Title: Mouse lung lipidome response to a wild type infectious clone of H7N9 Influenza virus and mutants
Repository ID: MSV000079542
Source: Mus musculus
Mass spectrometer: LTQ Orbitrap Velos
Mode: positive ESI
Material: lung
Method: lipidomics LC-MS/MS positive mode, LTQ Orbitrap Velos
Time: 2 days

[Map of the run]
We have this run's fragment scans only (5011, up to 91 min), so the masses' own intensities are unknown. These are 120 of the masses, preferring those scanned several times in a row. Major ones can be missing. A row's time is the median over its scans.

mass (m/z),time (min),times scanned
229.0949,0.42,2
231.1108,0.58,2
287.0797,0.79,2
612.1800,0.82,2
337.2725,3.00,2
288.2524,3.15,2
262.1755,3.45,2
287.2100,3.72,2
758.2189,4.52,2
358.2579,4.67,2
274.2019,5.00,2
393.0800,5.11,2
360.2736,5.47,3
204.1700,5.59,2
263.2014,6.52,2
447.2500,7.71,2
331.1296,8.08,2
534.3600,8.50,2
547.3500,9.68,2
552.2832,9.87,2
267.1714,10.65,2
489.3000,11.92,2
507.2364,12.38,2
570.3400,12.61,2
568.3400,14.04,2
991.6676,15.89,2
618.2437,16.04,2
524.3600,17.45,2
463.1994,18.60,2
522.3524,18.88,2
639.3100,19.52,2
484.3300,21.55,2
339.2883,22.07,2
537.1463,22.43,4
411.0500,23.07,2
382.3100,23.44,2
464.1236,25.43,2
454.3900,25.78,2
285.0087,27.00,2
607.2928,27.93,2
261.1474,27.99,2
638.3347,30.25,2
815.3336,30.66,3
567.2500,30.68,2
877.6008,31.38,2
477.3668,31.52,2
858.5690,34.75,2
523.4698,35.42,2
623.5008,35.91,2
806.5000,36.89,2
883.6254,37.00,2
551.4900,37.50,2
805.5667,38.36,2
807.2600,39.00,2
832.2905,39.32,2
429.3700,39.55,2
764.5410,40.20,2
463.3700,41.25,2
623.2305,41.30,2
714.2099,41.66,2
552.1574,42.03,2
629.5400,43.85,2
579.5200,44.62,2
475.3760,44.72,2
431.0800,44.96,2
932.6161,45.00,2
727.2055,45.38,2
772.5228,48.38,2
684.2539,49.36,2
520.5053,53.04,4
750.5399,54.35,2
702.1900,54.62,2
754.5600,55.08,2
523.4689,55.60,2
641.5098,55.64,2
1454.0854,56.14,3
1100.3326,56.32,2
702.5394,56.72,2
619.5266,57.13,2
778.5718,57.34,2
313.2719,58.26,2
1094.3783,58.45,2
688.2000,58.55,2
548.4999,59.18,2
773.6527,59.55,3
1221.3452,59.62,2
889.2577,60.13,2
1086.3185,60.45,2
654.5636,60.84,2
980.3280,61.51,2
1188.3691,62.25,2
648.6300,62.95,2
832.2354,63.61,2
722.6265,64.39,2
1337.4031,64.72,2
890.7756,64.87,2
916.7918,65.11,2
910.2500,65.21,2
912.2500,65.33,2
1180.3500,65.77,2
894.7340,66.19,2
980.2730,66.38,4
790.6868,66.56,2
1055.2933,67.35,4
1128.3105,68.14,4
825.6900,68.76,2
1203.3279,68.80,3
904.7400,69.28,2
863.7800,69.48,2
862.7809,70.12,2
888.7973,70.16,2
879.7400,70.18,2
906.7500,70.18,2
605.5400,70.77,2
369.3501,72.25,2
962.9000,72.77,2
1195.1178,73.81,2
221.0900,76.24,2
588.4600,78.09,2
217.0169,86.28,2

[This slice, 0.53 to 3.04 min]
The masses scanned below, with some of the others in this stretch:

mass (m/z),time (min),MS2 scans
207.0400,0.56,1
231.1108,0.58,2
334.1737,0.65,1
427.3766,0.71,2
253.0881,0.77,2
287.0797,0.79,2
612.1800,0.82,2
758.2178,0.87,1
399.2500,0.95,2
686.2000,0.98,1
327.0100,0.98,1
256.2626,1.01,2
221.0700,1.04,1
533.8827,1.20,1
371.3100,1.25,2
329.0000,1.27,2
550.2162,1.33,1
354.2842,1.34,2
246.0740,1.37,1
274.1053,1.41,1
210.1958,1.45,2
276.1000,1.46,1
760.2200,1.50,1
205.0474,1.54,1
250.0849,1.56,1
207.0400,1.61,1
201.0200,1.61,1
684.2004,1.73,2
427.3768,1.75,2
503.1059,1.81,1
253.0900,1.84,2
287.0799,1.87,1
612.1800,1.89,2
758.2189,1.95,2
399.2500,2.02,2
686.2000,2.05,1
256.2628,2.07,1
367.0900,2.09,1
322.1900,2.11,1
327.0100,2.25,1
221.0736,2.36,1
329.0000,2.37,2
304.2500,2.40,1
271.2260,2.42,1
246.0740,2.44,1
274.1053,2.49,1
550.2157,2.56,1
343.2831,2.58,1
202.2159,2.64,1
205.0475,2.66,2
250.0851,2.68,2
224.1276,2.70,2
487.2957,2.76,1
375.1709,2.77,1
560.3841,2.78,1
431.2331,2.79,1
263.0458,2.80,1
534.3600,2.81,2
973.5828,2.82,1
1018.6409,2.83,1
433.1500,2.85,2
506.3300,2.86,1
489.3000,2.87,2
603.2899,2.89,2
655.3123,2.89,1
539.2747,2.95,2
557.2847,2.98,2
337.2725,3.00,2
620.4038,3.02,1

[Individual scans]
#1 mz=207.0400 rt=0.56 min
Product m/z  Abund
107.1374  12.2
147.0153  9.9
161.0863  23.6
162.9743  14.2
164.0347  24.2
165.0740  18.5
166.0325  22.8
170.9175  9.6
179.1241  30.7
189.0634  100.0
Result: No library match. Formula: undetermined. Mass differences fit HNCO to 164.0347.

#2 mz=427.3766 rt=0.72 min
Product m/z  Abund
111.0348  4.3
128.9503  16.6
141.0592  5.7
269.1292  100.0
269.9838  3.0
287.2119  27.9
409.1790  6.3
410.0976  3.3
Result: Composition C26H51O4+; not identified further. A better scan would help confirm this. Much of the strong signal is not assigned to this ion.

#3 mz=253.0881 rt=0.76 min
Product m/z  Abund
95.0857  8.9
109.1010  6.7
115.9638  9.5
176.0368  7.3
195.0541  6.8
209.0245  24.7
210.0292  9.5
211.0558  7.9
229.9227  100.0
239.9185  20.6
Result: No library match. Formula: undetermined. By mass alone: 109.1010 C8H13+, 95.0857 C7H11+.

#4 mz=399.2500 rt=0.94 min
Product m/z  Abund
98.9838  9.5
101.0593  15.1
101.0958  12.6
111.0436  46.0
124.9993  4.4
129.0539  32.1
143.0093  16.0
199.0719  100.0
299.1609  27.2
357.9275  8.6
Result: [M+H]+ of C18H39O7P; probably Tri(butoxyethyl)phosphate, CCCCOCCOP(=O)(OCCOCCCC)OCCOCCCC or a near isomer. Confidence 0.87. Likely class: Organic phosphoric acids and derivatives.
Assigned peaks: 98.9838: H4O4P+ | 101.0593: C5H9O2+ | 101.0958: C6H13O+ | 111.0436: C6H7O2+ | 124.9993: C2H6O4P+ | 129.0539: C6H9O3+ | 143.0093: C2H8O5P+ | 199.0719: C6H16O5P+ | 299.1609: C12H28O6P+ (loss of C6H12O)
Candidates for C18H39O7P [M+H]+, with the chance of each: Tri(butoxyethyl)phosphate, CCCCOCCOP(=O)(OCCOCCCC)OCCOCCCC (0.44) | none of these (0.56)

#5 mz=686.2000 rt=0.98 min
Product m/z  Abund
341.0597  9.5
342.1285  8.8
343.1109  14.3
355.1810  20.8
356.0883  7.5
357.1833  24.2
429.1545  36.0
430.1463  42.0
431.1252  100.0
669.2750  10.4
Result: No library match. Tentative formulas, best first: C40H32NO10+ 0.18.

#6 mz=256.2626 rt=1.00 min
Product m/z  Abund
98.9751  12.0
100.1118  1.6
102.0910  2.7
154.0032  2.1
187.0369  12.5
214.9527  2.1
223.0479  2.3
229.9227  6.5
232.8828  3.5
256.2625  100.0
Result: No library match. Formula: undetermined. By mass alone: 102.0910 C5H12NO+, 100.1118 C6H14N+.

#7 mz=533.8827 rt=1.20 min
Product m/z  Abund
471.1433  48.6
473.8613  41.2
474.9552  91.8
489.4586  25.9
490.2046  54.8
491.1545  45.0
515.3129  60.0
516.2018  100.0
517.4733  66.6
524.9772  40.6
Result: Reads as inorganic or metal-containing ion. A better scan would help confirm this. Confidence 0.78.

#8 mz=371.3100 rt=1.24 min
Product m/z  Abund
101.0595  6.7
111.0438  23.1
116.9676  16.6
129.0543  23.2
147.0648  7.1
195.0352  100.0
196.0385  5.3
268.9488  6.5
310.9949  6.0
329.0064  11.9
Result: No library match. Formula: undetermined. By mass alone: 129.0543 C6H9O3+, 111.0438 C6H7O2+, 101.0595 C5H9O2+.

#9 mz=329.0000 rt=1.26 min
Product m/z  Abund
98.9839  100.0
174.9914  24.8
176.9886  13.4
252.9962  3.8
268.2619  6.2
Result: Reads as inorganic or metal-containing ion. A better scan would help confirm this. Confidence 0.77.

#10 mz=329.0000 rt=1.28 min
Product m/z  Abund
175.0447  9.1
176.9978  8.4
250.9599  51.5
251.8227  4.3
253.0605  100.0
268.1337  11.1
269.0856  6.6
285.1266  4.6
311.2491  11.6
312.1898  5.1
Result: Tentative composition C10H14KN2O4S2+. A better scan would help confirm this.

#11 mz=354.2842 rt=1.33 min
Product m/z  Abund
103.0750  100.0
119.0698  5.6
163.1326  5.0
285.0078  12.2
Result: Tentative composition C17H40NO6+. Confidence 0.68. Likely class: Organooxygen compounds.
Assigned peaks: 103.0750: C5H11O2+ | 119.0698: C5H11O3+ | 163.1326: C8H19O3+ (loss of C9H21NO3)
Candidates for C17H36O6 [M+NH4]+, with the chance of each: CCCCOCCOCCOCOCCOCCOCCCC (0.50) | none of these (0.50)

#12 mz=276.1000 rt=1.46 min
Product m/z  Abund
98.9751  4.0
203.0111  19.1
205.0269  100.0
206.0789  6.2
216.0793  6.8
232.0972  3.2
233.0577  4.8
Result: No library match. Tentative formulas, best first: C10H18N3O4S+ 0.58. If right, neutral C10H17N3O4S, [M+H]+. If C10H18N3O4S+: fragments: 233.0577 C8H13N2O4S+, 216.0793 C8H14N3O2S+, 205.0269 C6H9N2O4S+, 203.0111 C6H7N2O4S+.

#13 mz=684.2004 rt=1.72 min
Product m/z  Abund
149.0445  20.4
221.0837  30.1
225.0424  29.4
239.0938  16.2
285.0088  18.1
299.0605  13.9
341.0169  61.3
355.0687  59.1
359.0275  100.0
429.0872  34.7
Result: Reads as siloxane background ion. Confidence 0.95.

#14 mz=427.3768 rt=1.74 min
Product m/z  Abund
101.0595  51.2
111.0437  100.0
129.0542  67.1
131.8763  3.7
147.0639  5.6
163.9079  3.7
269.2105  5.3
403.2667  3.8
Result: Ion C26H51O4+, likely [M+H]+ of C26H50O4; structure open. Confidence 0.99.
Assigned peaks: 101.0595: C5H9O2+ | 111.0437: C6H7O2+ | 129.0542: C6H9O3+ | 147.0639: C6H11O4+ | 269.2105: C16H29O3+ (loss of C10H22O)
Candidates for C26H50O4 [M+H]+, with the chance of each: bis(8-methylnonyl) hexanedioate, CC(C)CCCCCCCOC(=O)CCCCC(=O)OCCCCCCCC(C)C (0.21) | didecyl hexanedioate, CCCCCCCCCCOC(=O)CCCCC(=O)OCCCCCCCCCC (0.08) | bis(5-methyl-2-propan-2-ylhexyl) hexanedioate, CC(C)CCC(COC(=O)CCCCC(=O)OCC(CCC(C)C)C(C)C)C(C)C (0.03) | none of these (0.68)

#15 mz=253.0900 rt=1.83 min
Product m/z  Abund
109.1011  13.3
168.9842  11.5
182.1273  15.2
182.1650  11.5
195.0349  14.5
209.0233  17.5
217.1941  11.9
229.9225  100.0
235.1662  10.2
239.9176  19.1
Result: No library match. Formula: undetermined. By mass alone: 109.1011 C8H13+.

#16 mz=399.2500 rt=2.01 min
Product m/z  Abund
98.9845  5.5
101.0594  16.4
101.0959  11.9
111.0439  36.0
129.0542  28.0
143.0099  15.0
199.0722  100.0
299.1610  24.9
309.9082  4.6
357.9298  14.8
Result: [M+H]+ of C18H39O7P; probably Tri(butoxyethyl)phosphate, CCCCOCCOP(=O)(OCCOCCCC)OCCOCCCC or a near isomer. Confidence 0.86.
Assigned peaks: 98.9845: H4O4P+ | 101.0594: C5H9O2+ | 101.0959: C6H13O+ | 111.0439: C6H7O2+ | 129.0542: C6H9O3+ | 143.0099: C2H8O5P+ | 199.0722: C6H16O5P+ | 299.1610: C12H28O6P+ (loss of C6H12O)
Candidates for C18H39O7P [M+H]+, with the chance of each: Tri(butoxyethyl)phosphate, CCCCOCCOP(=O)(OCCOCCCC)OCCOCCCC (0.43) | none of these (0.57)

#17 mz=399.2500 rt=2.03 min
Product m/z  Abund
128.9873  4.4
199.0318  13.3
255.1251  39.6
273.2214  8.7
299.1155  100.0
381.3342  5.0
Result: Composition C18H40O7P+; not identified further. A better scan would help confirm this. Much of the strong signal is not assigned to this ion.

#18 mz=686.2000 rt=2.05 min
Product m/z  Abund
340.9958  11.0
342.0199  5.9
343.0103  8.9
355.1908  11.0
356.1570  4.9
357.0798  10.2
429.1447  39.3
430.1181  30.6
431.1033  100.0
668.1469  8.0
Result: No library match. Tentative formulas, best first: C24H42NNaO18P+ 0.16.

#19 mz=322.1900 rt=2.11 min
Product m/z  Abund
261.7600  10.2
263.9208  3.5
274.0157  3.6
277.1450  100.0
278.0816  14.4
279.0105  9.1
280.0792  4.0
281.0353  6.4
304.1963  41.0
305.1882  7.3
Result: Tentative composition C20H24N3O+. Confidence 0.66.
Assigned peaks: 277.1450: C19H19NO+•

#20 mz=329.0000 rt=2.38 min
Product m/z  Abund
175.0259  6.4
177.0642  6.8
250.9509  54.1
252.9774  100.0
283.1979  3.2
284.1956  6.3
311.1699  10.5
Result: Composition C10H14KN2O4S2+; not identified further. A better scan would help confirm this.

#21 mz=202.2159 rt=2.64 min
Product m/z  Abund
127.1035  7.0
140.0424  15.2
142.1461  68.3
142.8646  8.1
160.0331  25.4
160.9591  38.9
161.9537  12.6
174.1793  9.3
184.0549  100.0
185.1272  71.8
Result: Tentative composition C12H28NO+. Much of the strong signal is not assigned to this ion.

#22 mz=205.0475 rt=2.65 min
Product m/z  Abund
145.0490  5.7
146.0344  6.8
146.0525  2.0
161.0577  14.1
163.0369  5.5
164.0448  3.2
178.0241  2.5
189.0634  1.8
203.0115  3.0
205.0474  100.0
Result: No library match. Formula: undetermined. Mass differences fit C2H2O to 163.0369, CO2 to 161.0577.

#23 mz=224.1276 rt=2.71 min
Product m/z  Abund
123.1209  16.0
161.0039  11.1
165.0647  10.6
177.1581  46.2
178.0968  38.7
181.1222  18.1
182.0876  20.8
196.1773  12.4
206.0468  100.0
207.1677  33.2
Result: Tentative composition C12H18NO3+. A better scan would help confirm this. Much of the strong signal is not assigned to this ion.

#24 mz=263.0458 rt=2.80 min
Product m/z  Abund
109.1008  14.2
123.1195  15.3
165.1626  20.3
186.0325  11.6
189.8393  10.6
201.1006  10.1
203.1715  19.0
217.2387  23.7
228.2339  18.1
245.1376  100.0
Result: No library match. Formula: undetermined.

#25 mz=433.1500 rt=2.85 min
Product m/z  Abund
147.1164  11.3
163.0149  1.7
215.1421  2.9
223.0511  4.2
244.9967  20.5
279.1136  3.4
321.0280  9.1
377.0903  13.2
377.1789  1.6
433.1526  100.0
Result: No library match. Formula: undetermined. By mass alone: 147.1164 C11H15+.

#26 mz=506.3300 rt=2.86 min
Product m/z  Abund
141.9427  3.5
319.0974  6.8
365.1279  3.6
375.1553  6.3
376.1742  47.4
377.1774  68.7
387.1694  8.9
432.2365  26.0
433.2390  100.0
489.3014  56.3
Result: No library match. Formula: undetermined.

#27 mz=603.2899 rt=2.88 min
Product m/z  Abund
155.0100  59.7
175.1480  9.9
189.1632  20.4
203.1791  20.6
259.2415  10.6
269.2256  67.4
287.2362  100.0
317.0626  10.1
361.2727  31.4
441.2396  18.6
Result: Tentative composition C29H48O11P+. Confidence 0.69.
Assigned peaks: 155.0100: C3H8O5P+ | 175.1480: C13H19+ | 189.1632: C14H21+ | 203.1791: C15H23+ | 259.2415: C19H31+ | 269.2256: C20H29+ | 287.2362: C20H31O+ | 317.0626: C9H18O10P+ | 361.2727: C23H37O3+ | 441.2396: C23H38O6P+ (loss of C6H10O5)

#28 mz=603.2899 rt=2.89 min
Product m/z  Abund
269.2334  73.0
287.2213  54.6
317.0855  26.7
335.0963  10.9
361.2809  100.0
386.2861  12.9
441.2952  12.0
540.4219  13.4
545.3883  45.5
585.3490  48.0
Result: Tentative composition C29H48O11P+. A better scan would help confirm this.

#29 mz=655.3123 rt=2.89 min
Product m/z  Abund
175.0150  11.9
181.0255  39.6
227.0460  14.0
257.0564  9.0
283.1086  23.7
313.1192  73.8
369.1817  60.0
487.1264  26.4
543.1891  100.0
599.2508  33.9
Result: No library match. Tentative formulas, best first: C40H44N2NaO5+ 0.32. Mass differences fit C4H8 to 599.2508.

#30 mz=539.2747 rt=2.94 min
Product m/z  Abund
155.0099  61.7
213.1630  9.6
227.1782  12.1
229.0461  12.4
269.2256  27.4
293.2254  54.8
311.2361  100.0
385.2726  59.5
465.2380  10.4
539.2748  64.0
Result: Tentative composition C28H44O8P+. Another ion of the same compound would help confirm this. Confidence 0.83.
Assigned peaks: 155.0099: C3H8O5P+ | 213.1630: C16H21+ | 227.1782: C17H23+ | 229.0461: C6H14O7P+ | 269.2256: C20H29+ | 293.2254: C22H29+ | 311.2361: C22H31O+ | 385.2726: C25H37O3+ (loss of C3H7O5P) | 465.2380: C25H38O6P+ (loss of C3H6O2) | 539.2748: C28H44O8P+ precursor

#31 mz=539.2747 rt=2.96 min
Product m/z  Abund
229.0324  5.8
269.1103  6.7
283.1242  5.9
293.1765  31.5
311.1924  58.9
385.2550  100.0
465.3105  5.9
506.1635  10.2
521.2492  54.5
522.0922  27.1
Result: Tentative composition C28H44O8P+. Another ion of the same compound would help confirm this.

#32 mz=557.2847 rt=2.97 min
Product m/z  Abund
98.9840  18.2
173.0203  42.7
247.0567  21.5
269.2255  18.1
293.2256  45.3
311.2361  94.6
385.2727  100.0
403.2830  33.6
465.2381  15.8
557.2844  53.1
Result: Probably LPG 22:6, C28H45O9P, as [M+H]+. Confidence 0.85.
Assigned peaks: 98.9840: H4O4P+ | 173.0203: C3H10O6P+ | 247.0567: C6H16O8P+ | 269.2255: C20H29+ | 293.2256: C22H29+ | 311.2361: C22H31O+ | 385.2727: C25H37O3+ (loss of C3H9O6P) | 403.2830: C25H39O4+ (loss of C3H7O5P) | 465.2381: C25H38O6P+ (loss of C3H8O3) | 557.2844: C28H46O9P+ precursor

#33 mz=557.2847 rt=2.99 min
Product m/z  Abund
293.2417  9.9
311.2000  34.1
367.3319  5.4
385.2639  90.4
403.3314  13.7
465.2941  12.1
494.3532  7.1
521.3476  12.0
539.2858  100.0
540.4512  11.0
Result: Tentative composition C28H46O9P+. A better scan would help confirm this. Much of the strong signal is not assigned to this ion.

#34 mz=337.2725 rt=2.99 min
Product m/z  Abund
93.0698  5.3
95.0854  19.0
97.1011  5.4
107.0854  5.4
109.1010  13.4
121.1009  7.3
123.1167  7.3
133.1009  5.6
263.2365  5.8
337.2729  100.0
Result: Probably MG 18:2, C21H38O4, as [M+H-H2O]+. Confidence 0.72.
Assigned peaks: 93.0698: C7H9+ | 95.0854: C7H11+ | 97.1011: C7H13+ | 107.0854: C8H11+ | 109.1010: C8H13+ | 121.1009: C9H13+ | 123.1167: C9H15+ | 133.1009: C10H13+ | 263.2365: C18H31O+ (loss of C3H6O2) | 337.2729: C21H37O3+ precursor

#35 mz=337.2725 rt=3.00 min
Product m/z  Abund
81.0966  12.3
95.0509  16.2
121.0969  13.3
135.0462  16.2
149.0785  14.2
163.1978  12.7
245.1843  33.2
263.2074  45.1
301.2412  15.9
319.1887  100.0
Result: Composition C21H37O3+; not identified further. A better scan would help confirm this. Much of the strong signal is not assigned to this ion.

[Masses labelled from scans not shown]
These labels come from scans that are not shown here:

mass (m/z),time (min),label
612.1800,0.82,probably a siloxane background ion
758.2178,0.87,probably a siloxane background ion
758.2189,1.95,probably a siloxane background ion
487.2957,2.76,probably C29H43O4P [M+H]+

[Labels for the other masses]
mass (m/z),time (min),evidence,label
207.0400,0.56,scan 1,unlabelled
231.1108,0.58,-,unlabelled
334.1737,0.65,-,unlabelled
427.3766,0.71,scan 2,probably C26H51O4+ (the spectrum may be mixed)
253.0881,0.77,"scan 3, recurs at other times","unlabelled (perhaps background, or a peak's tail)"
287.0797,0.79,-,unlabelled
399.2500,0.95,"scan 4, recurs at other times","likely Tri(butoxyethyl)phosphate or an isomer, C18H39O7P [M+H]+, usually a lab contaminant (perhaps background, or a peak's tail)"
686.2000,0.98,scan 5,unlabelled
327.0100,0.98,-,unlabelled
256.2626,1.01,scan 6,unlabelled
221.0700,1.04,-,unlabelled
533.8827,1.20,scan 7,probably an inorganic or metal-containing ion
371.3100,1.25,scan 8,unlabelled
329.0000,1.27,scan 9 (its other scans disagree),probably an inorganic or metal-containing ion
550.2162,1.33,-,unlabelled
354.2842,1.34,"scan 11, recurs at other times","tentatively C17H40NO6+ (perhaps background, or a peak's tail)"
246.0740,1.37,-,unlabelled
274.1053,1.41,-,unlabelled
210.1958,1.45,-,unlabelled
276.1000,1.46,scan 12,unlabelled
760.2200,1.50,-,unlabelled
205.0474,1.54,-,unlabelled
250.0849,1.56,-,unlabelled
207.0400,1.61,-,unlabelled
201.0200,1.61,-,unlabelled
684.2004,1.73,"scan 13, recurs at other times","probably a siloxane background ion (perhaps background, or a peak's tail)"
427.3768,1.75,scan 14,probably C26H50O4 [M+H]+
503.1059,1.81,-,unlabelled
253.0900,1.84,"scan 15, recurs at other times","unlabelled (perhaps background, or a peak's tail)"
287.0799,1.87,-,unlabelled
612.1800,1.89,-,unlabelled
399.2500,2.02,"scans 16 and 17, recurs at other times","likely Tri(butoxyethyl)phosphate or an isomer, C18H39O7P [M+H]+, usually a lab contaminant (perhaps background, or a peak's tail)"
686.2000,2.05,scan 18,unlabelled
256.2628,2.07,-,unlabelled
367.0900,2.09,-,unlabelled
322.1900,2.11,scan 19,tentatively C20H24N3O+
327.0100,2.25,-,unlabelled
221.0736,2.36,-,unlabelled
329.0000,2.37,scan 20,probably C10H14KN2O4S2+
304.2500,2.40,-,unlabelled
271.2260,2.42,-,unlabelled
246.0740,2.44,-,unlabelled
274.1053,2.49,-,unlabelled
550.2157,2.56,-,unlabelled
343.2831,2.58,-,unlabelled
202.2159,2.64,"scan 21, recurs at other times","tentatively C12H28NO+ (the spectrum may be mixed) (perhaps background, or a peak's tail)"
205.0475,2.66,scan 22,unlabelled
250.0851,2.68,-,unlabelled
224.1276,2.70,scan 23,tentatively C12H18NO3+ (the spectrum may be mixed)
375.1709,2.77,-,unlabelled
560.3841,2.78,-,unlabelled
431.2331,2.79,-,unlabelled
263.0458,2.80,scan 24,unlabelled
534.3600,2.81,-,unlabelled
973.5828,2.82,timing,probably [2M+H]+ of the molecule that gives 487.2957 (C29H43O4P)
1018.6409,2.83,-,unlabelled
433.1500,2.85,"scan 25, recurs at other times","unlabelled (perhaps background, or a peak's tail)"
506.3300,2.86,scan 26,unlabelled
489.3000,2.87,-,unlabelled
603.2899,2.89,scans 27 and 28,tentatively C29H48O11P+
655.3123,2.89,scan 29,unlabelled
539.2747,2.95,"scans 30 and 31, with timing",probably [M+H-H2O]+ of the molecule that gives 557.2847 (likely LPG 22:6)
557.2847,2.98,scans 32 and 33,"likely LPG 22:6, C28H45O9P [M+H]+"
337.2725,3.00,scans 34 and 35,"likely MG 18:2, C21H38O4 [M+H-H2O]+"
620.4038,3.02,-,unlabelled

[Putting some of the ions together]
- At 2.76 min, 2 masses probably come from one molecule, C29H43O4P: 487.2957 [M+H]+ and 973.5828 [2M+H]+.
- At 2.98 min, 2 masses probably come from one molecule, likely LPG 22:6 (C28H45O9P): 557.2847 [M+H]+ and 539.2747 [M+H-H2O]+.